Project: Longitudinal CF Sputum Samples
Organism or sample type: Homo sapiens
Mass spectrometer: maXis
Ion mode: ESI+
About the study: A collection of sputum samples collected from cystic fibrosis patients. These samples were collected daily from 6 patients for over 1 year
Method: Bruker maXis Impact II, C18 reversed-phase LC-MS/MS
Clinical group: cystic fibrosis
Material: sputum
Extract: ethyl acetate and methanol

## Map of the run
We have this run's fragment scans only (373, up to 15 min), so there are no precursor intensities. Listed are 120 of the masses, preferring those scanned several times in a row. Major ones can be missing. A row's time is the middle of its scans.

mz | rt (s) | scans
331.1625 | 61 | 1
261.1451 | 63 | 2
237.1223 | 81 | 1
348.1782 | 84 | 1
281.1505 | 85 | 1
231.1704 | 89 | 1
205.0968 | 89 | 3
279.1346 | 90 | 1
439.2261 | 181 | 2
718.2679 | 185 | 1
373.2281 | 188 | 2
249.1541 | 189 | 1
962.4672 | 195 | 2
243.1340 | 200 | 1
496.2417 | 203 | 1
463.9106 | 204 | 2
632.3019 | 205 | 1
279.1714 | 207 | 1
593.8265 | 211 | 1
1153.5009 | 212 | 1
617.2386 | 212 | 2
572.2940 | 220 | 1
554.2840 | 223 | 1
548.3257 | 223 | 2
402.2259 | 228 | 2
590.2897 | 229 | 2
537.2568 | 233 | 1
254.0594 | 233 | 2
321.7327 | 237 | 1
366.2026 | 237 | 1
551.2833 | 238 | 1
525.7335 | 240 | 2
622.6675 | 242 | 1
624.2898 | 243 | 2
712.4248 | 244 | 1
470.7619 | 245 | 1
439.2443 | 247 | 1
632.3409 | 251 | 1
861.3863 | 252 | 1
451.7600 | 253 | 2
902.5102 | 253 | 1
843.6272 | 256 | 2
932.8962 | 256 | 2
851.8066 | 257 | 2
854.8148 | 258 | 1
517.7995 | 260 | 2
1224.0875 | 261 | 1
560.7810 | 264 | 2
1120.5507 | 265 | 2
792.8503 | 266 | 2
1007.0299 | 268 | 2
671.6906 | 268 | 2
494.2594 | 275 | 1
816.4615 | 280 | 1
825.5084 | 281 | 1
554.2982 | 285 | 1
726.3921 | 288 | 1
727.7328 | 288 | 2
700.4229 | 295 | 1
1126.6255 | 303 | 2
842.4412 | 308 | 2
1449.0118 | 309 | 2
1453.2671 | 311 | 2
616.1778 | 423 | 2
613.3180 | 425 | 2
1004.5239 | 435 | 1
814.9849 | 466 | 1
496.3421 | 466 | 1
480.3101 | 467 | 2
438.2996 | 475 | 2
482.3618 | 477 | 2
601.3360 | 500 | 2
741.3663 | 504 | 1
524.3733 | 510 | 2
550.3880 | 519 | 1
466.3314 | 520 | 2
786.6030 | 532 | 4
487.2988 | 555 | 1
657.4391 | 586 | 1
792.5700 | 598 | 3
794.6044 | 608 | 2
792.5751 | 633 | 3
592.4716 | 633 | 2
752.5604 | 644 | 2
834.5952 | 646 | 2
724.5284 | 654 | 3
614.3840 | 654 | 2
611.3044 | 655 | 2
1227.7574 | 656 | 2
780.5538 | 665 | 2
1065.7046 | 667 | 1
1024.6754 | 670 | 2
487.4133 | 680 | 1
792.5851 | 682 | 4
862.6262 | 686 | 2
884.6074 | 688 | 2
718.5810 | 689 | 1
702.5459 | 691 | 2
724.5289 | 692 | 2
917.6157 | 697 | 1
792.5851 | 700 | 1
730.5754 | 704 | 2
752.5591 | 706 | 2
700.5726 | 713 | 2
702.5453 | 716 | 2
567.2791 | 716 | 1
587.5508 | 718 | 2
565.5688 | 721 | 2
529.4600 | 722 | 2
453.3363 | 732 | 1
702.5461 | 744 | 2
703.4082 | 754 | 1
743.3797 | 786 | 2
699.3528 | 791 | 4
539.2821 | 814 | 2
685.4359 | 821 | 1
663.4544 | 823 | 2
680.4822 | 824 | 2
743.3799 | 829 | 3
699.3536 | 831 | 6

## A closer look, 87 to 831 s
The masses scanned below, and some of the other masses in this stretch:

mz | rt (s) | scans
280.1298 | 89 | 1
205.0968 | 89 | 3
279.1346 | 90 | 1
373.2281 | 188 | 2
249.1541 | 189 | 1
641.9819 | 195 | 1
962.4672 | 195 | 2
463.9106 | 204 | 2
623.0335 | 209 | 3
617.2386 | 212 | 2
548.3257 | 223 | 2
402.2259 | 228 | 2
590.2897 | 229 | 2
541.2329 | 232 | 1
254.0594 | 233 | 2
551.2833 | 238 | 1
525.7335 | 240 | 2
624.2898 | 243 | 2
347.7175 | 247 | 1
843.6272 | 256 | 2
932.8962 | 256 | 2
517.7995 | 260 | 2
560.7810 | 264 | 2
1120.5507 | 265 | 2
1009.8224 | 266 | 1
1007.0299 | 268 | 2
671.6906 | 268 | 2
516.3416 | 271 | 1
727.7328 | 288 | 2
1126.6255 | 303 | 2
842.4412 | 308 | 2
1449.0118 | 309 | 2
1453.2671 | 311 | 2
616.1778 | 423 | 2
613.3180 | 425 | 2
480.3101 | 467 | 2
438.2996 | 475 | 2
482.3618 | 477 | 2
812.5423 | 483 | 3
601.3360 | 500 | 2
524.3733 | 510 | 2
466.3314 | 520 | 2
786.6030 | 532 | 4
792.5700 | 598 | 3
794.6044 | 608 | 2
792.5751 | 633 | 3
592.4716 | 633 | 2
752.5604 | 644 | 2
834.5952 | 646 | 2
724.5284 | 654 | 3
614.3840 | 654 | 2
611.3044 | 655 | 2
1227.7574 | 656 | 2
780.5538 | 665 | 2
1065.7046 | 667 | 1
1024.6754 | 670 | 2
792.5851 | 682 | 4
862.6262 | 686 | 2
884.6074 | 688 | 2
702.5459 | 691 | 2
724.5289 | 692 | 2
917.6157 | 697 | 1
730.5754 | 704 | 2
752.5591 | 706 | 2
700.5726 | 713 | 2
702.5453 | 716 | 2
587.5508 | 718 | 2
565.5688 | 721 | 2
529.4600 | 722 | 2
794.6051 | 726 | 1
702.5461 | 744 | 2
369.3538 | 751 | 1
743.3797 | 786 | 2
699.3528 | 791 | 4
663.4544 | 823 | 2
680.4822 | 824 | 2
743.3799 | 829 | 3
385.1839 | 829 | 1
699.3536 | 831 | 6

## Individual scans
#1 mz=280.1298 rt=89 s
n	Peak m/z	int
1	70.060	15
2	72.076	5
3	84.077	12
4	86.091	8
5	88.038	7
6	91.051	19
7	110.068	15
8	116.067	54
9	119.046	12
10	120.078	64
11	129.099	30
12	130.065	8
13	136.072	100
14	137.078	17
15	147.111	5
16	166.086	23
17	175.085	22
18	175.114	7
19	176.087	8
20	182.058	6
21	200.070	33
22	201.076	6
Fragments: 200.070 C12H10NO2+, 175.085 C10H11N2O+, 166.086 C9H12NO2+, 91.051 C2H7N2O2+. Tentatively asparaginyl-phenylalanine, NC(=O)CC(N)C(=O)NC(Cc1ccccc1)C(=O)O or a related isomer (C13H17N3O4, [M+H]+). Likely class: Carboxylic acids and derivatives.

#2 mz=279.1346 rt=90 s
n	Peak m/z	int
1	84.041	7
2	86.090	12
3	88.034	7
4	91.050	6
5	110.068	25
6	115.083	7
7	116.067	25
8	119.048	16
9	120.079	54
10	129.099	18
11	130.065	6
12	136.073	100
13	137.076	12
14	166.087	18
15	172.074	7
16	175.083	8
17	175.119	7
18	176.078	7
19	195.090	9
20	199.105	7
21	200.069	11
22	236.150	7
Assigned ions: 200.069 C12H10NO2+, 199.105 C9H15N2O3+, 195.090 C13H11N2+, 172.074 C11H10NO+, 120.079 C8H10N+, 119.048 C8H7O+. C14H19N2O4+; most likely C14H18N2O4 as [M+H]+. No structure assigned. Likely class: Carboxylic acids and derivatives.

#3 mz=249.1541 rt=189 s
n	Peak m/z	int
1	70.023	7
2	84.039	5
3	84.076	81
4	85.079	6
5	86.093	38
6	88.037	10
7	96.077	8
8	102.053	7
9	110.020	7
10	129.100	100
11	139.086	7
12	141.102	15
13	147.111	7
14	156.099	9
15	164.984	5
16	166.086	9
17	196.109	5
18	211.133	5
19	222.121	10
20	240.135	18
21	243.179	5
By mass alone: 147.111 C6H15N2O2+, 102.053 C4H8NO2+. Formula: undetermined. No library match.

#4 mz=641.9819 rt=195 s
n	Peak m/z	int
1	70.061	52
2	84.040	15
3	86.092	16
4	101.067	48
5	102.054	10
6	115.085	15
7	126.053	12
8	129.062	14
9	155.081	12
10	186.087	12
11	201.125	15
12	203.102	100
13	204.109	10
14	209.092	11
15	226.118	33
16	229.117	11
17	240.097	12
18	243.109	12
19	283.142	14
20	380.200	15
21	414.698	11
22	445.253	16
By mass alone: 115.085 C5H11N2O+, 102.054 C4H8NO2+. Formula: undetermined. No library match.

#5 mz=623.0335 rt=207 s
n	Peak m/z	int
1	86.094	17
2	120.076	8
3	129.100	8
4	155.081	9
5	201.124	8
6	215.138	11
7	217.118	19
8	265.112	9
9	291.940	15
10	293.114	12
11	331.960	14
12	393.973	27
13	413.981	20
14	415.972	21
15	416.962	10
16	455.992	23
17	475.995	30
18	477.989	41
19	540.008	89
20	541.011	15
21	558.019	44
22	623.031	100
Formula: undetermined. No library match.

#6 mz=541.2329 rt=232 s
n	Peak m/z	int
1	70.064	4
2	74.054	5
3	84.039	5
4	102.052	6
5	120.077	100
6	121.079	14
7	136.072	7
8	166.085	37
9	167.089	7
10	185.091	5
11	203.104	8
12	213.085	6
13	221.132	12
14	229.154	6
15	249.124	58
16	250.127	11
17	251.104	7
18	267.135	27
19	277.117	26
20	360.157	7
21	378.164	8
C24H37N4O8S+; most likely C24H36N4O8S as [M+H]+. No structure assigned. Likely class: Polypeptides. This scan alone may not settle the call.
Chance of each structure for C24H36N4O8S [M+H]+: 7% CSCCC(NC(=O)C(CC(C)C)NC(=O)C(Cc1ccc(O)cc1)NC(=O)C(N)CC(=O)O)C(=O)O (in silico); 6% CCC(C)C(NC(=O)C(Cc1ccc(O)cc1)NC(=O)C(N)CC(=O)O)C(=O)NC(CCSC)C(=O)O (in silico); 87% something else

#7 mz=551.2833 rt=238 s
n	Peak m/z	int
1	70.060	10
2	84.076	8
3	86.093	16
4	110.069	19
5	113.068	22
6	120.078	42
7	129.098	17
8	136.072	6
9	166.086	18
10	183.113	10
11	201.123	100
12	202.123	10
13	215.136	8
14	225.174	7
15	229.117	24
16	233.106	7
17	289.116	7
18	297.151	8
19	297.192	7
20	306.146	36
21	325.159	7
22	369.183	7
C25H39N6O8+; most likely C25H38N6O8 as [M+H]+. No structure assigned. This scan alone may not settle the call.

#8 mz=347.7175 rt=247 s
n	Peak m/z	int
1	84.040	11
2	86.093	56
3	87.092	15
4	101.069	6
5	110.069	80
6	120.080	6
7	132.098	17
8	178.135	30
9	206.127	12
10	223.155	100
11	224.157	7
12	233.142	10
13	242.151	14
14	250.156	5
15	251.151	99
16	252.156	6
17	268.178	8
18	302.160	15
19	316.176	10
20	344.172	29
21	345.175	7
By mass alone: 101.069 C4H9N2O+, 87.092 C4H11N2+. Formula: undetermined. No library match.

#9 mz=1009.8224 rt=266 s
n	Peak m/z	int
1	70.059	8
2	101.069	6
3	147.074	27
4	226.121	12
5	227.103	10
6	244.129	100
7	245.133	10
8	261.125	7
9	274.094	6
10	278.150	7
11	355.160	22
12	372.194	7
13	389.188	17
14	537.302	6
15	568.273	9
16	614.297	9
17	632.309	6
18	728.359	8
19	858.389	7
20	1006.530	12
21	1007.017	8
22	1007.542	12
By mass alone: 147.074 C5H11N2O3+, 101.069 C4H9N2O+. Formula: undetermined. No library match.

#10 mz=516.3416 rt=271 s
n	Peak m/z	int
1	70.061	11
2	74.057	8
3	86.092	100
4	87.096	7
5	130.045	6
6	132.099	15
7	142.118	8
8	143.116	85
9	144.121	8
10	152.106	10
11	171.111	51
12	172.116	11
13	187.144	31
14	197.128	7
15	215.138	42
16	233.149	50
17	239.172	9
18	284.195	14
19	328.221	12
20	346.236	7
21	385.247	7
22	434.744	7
Assigned ions: 233.149 C10H21N2O4+, 171.111 C8H15N2O2+, 143.116 C7H15N2O+. C24H46N5O7+; most likely C24H45N5O7 as [M+H]+. No structure assigned. Likely class: Carboxylic acids and derivatives.

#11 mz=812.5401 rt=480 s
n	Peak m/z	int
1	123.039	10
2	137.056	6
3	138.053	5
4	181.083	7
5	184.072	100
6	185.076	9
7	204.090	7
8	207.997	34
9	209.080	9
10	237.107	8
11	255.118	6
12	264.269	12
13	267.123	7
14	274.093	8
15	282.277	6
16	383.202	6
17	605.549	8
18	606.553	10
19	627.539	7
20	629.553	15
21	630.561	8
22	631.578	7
Likely the lipid PS 38:4 (C44H78NO10P, [M+H]+). This scan alone may not settle the call.

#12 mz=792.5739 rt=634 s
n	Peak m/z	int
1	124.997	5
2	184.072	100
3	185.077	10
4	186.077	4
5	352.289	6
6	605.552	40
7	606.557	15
Tentative composition C42H83NO10P+. Likely class: Glycerophospholipids. This scan alone may not settle the call.

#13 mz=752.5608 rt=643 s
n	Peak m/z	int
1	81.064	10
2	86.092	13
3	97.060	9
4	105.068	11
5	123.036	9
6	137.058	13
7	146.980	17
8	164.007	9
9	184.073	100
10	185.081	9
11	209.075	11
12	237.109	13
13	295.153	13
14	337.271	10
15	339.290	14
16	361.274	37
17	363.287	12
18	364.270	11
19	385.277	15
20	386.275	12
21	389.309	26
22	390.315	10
Assigned product ions: 237.109 C13H17O4+, 184.073 C5H15NO4P+. Tentative composition C43H79NO7P+. Likely class: Glycerophospholipids.

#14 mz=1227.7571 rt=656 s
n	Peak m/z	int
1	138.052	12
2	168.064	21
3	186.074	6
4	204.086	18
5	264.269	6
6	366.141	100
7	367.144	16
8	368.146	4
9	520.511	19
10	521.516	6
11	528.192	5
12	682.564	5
Tentatively CCCCCCCCCCCCCC=CC(O)C(COC1OC(CO)C(OC2OC(CO)C(OC3OC(CO)C(O)C(O)C3NC(C)=O)C(OC3OC(CO)C(O)C(O)C3O)C2O)C(O)C1O)NC(=O)CCCCCCCCCCCCCCC or a related isomer (C60H110N2O23, [M+H]+).

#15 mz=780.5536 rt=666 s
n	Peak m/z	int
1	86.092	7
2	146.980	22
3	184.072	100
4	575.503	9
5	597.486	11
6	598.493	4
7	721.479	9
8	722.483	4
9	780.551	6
Fragments: 721.479 C39H71NaO8P+, 575.503 C37H67O4+, 146.980 C2H5NaO4P+. Tentative composition C42H80NNaO8P+. Likely class: Glycerophospholipids.

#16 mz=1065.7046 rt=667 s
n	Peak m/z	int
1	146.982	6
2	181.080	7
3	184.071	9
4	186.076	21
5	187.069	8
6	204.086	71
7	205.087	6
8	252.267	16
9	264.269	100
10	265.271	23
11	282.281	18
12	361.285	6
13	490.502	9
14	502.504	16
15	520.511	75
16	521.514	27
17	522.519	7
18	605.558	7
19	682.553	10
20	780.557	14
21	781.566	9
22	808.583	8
Fragment formulas: 264.269 C18H34N+, 204.086 C8H14NO5+. Tentatively CCCCCCCCCCCCCC=CC(O)C(COC1OC(CO)C(OC2OC(CO)C(O)C(OC3OC(CO)C(O)C(O)C3NC(C)=O)C2O)C(O)C1O)NC(=O)CCCCCCCCCCCCCCC or a related isomer (C54H100N2O18, [M+H]+). Likely class: Sphingolipids.
Chance of each structure for C54H100N2O18 [M+H]+: 18% CCCCCCCCCCCCCC=CC(O)C(COC1OC(CO)C(OC2OC(CO)C(O)C(OC3OC(CO)C(O)C(O)C3NC(C)=O)C2O)C(O)C1O)NC(=O)CCCCCCCCCCCCCCC; 17% GA2 d18:1/16:0, CCCCCCCCCCCCCC=CC(O)C(COC1OC(CO)C(OC2OC(CO)C(OC3OC(CO)C(O)C(O)C3NC(C)=O)C(O)C2O)C(O)C1O)NC(=O)CCCCCCCCCCCCCCC; 65% something else

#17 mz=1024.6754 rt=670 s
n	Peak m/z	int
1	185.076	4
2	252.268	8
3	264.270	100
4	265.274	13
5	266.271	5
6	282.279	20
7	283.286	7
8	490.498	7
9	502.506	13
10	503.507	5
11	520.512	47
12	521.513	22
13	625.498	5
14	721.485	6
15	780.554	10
Assigned product ions: 625.498 C37H69O7+, 490.498 C33H64NO+, 282.279 C18H36NO+, 252.268 C17H34N+. Ion formula C52H98NO18+; adduct and structure open.

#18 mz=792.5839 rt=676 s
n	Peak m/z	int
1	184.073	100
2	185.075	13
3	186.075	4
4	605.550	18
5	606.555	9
Tentative composition C46H83NO7P+. This scan alone may not settle the call.

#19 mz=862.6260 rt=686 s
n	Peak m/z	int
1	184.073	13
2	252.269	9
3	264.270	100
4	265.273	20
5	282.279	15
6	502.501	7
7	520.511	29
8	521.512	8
Tentatively the lipid Hex2Cer 34:1;O2 (C46H87NO13, [M+H]+).

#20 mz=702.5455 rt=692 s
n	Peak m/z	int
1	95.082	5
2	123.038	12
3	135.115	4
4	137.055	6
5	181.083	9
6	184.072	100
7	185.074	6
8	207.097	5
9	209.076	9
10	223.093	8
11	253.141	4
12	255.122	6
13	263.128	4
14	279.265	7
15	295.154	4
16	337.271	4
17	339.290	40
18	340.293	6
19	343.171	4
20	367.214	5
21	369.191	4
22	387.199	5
Peaks explained: 279.265 C19H35O+, 263.128 C15H19O4+, 253.141 C14H21O4+, 184.072 C5H15NO4P+, 181.083 C10H13O3+, 135.115 C10H15+. Tentative composition C39H77NO7P+. Likely class: Glycerophospholipids.

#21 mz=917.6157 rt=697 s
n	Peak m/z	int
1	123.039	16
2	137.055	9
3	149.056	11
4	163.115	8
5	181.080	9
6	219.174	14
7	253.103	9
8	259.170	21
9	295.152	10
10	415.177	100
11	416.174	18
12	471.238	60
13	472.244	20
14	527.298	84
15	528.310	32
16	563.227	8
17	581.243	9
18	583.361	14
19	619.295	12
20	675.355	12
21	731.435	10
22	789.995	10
Tentative composition C56H85O10+. This scan alone may not settle the call.

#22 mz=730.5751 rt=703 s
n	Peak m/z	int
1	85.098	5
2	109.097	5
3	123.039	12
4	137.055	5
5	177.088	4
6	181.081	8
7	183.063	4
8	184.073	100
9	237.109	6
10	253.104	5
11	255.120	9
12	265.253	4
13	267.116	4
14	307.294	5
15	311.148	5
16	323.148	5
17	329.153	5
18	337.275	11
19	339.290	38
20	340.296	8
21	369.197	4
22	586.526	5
Ion formula C41H81NO7P+; adduct and structure open. Likely class: Glycerophospholipids. This scan alone may not settle the call.

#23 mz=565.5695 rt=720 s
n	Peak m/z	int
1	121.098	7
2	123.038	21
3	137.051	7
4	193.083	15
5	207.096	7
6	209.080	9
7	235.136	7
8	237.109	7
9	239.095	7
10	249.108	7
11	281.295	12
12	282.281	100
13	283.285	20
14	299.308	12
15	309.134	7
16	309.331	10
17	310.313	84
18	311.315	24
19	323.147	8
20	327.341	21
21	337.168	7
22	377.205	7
Tentative composition C36H73N2O2+. This scan alone may not settle the call.

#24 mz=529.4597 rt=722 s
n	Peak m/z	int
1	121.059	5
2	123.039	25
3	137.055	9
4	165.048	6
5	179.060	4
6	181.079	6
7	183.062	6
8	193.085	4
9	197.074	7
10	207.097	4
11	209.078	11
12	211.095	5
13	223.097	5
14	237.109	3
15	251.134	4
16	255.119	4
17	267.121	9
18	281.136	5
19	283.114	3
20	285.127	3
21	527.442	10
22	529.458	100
Tentative composition C33H62NaO3+. Another ion of the same compound would help confirm this.

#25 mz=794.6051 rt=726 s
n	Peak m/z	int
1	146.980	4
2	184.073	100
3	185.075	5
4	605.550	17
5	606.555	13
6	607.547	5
Tentatively the lipid PC O-38:5 (C46H84NO7P, [M+H]+). This scan alone may not settle the call.

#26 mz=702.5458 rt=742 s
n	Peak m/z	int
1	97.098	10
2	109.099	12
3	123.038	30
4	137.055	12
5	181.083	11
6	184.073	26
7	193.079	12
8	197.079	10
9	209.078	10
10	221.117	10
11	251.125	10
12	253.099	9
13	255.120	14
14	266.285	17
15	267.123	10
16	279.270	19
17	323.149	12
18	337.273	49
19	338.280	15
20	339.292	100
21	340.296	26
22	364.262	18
Tentative composition C39H77NO7P+. Likely class: Glycerophospholipids.

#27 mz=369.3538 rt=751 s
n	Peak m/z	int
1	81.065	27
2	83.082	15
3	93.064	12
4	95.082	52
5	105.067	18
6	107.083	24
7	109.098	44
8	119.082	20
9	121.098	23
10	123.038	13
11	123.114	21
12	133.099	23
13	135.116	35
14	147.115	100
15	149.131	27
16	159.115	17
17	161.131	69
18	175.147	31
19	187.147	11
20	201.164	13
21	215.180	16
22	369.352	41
Ion formula C27H45+; adduct and structure open. This scan alone may not settle the call.

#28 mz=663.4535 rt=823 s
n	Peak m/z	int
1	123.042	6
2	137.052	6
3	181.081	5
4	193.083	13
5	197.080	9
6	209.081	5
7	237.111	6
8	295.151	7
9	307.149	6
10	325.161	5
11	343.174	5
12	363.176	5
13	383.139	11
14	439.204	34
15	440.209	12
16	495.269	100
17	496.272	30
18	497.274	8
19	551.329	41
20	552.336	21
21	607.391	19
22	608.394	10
Losses from the precursor: C4H8 to 607.391. Ion formula C42H64O4P+; adduct and structure open. This scan alone may not settle the call.

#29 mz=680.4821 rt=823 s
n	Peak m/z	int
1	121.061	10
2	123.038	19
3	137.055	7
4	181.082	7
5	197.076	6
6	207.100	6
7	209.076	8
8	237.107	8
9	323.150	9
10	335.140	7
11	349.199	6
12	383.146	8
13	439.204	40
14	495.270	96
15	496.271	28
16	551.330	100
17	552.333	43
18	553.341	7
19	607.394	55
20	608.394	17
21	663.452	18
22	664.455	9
Losses from the precursor: NH3 to 663.452. Fragment formulas: 663.452 C42H64O4P+, 553.341 C34H50O4P+, 439.204 C26H32O4P+. Tentative composition C42H67NO4P+.

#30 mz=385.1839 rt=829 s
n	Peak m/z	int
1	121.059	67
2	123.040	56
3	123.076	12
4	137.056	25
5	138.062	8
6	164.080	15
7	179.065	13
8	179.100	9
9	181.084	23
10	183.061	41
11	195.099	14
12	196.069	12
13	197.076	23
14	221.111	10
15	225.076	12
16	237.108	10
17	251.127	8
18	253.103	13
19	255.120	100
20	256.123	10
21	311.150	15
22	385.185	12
Fragment formulas: 183.061 C7H12NaO4+, 137.056 C6H10NaO2+, 123.040 C5H8NaO2+. Tentative composition C17H30NaO8+.

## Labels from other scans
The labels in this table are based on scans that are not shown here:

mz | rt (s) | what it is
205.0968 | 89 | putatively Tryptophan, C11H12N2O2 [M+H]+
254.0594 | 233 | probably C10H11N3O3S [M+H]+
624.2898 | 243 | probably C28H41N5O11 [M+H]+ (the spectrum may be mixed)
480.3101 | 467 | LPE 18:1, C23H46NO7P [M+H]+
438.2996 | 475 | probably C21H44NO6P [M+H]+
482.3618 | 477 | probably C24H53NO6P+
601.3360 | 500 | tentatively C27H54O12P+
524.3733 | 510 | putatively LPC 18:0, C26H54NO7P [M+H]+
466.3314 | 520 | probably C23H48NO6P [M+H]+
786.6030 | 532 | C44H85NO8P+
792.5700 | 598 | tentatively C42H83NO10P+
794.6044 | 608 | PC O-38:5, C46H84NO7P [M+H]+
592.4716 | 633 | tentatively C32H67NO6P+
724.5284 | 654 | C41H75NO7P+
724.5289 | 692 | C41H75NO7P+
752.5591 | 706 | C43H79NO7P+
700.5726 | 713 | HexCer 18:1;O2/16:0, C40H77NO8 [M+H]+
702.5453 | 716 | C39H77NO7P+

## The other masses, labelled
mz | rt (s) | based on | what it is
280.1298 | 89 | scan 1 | tentatively asparaginyl-phenylalanine or an isomer, C13H17N3O4 [M+H]+
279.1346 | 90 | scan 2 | probably C14H18N2O4 [M+H]+
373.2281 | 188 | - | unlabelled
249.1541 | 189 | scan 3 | unlabelled
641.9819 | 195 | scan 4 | unlabelled
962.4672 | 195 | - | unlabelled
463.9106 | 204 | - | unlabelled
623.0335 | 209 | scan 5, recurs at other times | unlabelled (perhaps background, or a peak's tail)
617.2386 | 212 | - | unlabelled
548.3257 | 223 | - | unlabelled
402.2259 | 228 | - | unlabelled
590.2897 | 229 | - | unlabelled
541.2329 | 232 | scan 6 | probably C24H36N4O8S [M+H]+
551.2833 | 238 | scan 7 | probably C25H38N6O8 [M+H]+
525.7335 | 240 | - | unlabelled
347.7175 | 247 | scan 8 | unlabelled
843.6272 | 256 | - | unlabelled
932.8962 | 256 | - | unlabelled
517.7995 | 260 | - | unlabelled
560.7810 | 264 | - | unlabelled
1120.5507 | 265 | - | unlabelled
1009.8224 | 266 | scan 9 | unlabelled
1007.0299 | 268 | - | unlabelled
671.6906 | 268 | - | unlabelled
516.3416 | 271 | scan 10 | probably C24H45N5O7 [M+H]+
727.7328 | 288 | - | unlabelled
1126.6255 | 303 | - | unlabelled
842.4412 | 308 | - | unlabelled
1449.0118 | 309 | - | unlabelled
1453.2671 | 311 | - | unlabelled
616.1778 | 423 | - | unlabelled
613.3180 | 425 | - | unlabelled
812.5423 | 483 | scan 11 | likely PS 38:4, C44H78NO10P [M+H]+
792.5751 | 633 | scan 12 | tentatively C42H83NO10P+
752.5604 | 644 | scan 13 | tentatively C43H79NO7P+
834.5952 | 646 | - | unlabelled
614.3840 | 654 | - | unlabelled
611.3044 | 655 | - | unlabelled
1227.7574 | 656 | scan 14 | tentatively CCCCCCCCCCCCCC=CC(O)C(COC1OC(CO)C(OC2OC(CO)C(OC3OC(CO)C(O)C(O)C3NC(C)=O)C(OC3OC(CO)C(O)C(O)C3O)C2O)C(O)C1O)NC(=O)CCCCCCCCCCCCCCC or an isomer, C60H110N2O23 [M+H]+
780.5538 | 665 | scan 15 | tentatively C42H80NNaO8P+
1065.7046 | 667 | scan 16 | tentatively CCCCCCCCCCCCCC=CC(O)C(COC1OC(CO)C(OC2OC(CO)C(O)C(OC3OC(CO)C(O)C(O)C3NC(C)=O)C2O)C(O)C1O)NC(=O)CCCCCCCCCCCCCCC or an isomer, C54H100N2O18 [M+H]+
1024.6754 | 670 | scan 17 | probably C52H98NO18+
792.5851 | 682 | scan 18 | tentatively C46H83NO7P+
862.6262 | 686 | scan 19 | tentatively Hex2Cer 34:1;O2, C46H87NO13 [M+H]+
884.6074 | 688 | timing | probably [M+Na]+ of the molecule that gives 862.6262 (tentatively Hex2Cer 34:1;O2)
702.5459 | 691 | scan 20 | tentatively C39H77NO7P+
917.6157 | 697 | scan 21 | tentatively C56H85O10+
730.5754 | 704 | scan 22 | probably C41H81NO7P+
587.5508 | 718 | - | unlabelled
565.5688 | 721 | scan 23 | tentatively C36H73N2O2+
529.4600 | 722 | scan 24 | tentatively C33H62NaO3+
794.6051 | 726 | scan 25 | tentatively PC O-38:5, C46H84NO7P [M+H]+
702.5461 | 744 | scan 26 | tentatively C39H77NO7P+
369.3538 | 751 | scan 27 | probably C27H45+
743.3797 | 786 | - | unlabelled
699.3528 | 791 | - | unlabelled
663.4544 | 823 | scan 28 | probably C42H64O4P+
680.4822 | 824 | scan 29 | tentatively C42H67NO4P+
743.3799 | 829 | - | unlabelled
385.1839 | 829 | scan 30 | tentatively C17H30NaO8+
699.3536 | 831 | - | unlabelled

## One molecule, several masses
- At 686 s, 2 masses probably come from one molecule, tentatively Hex2Cer 34:1;O2 (C46H87NO13): 862.6262 [M+H]+ and 884.6074 [M+Na]+.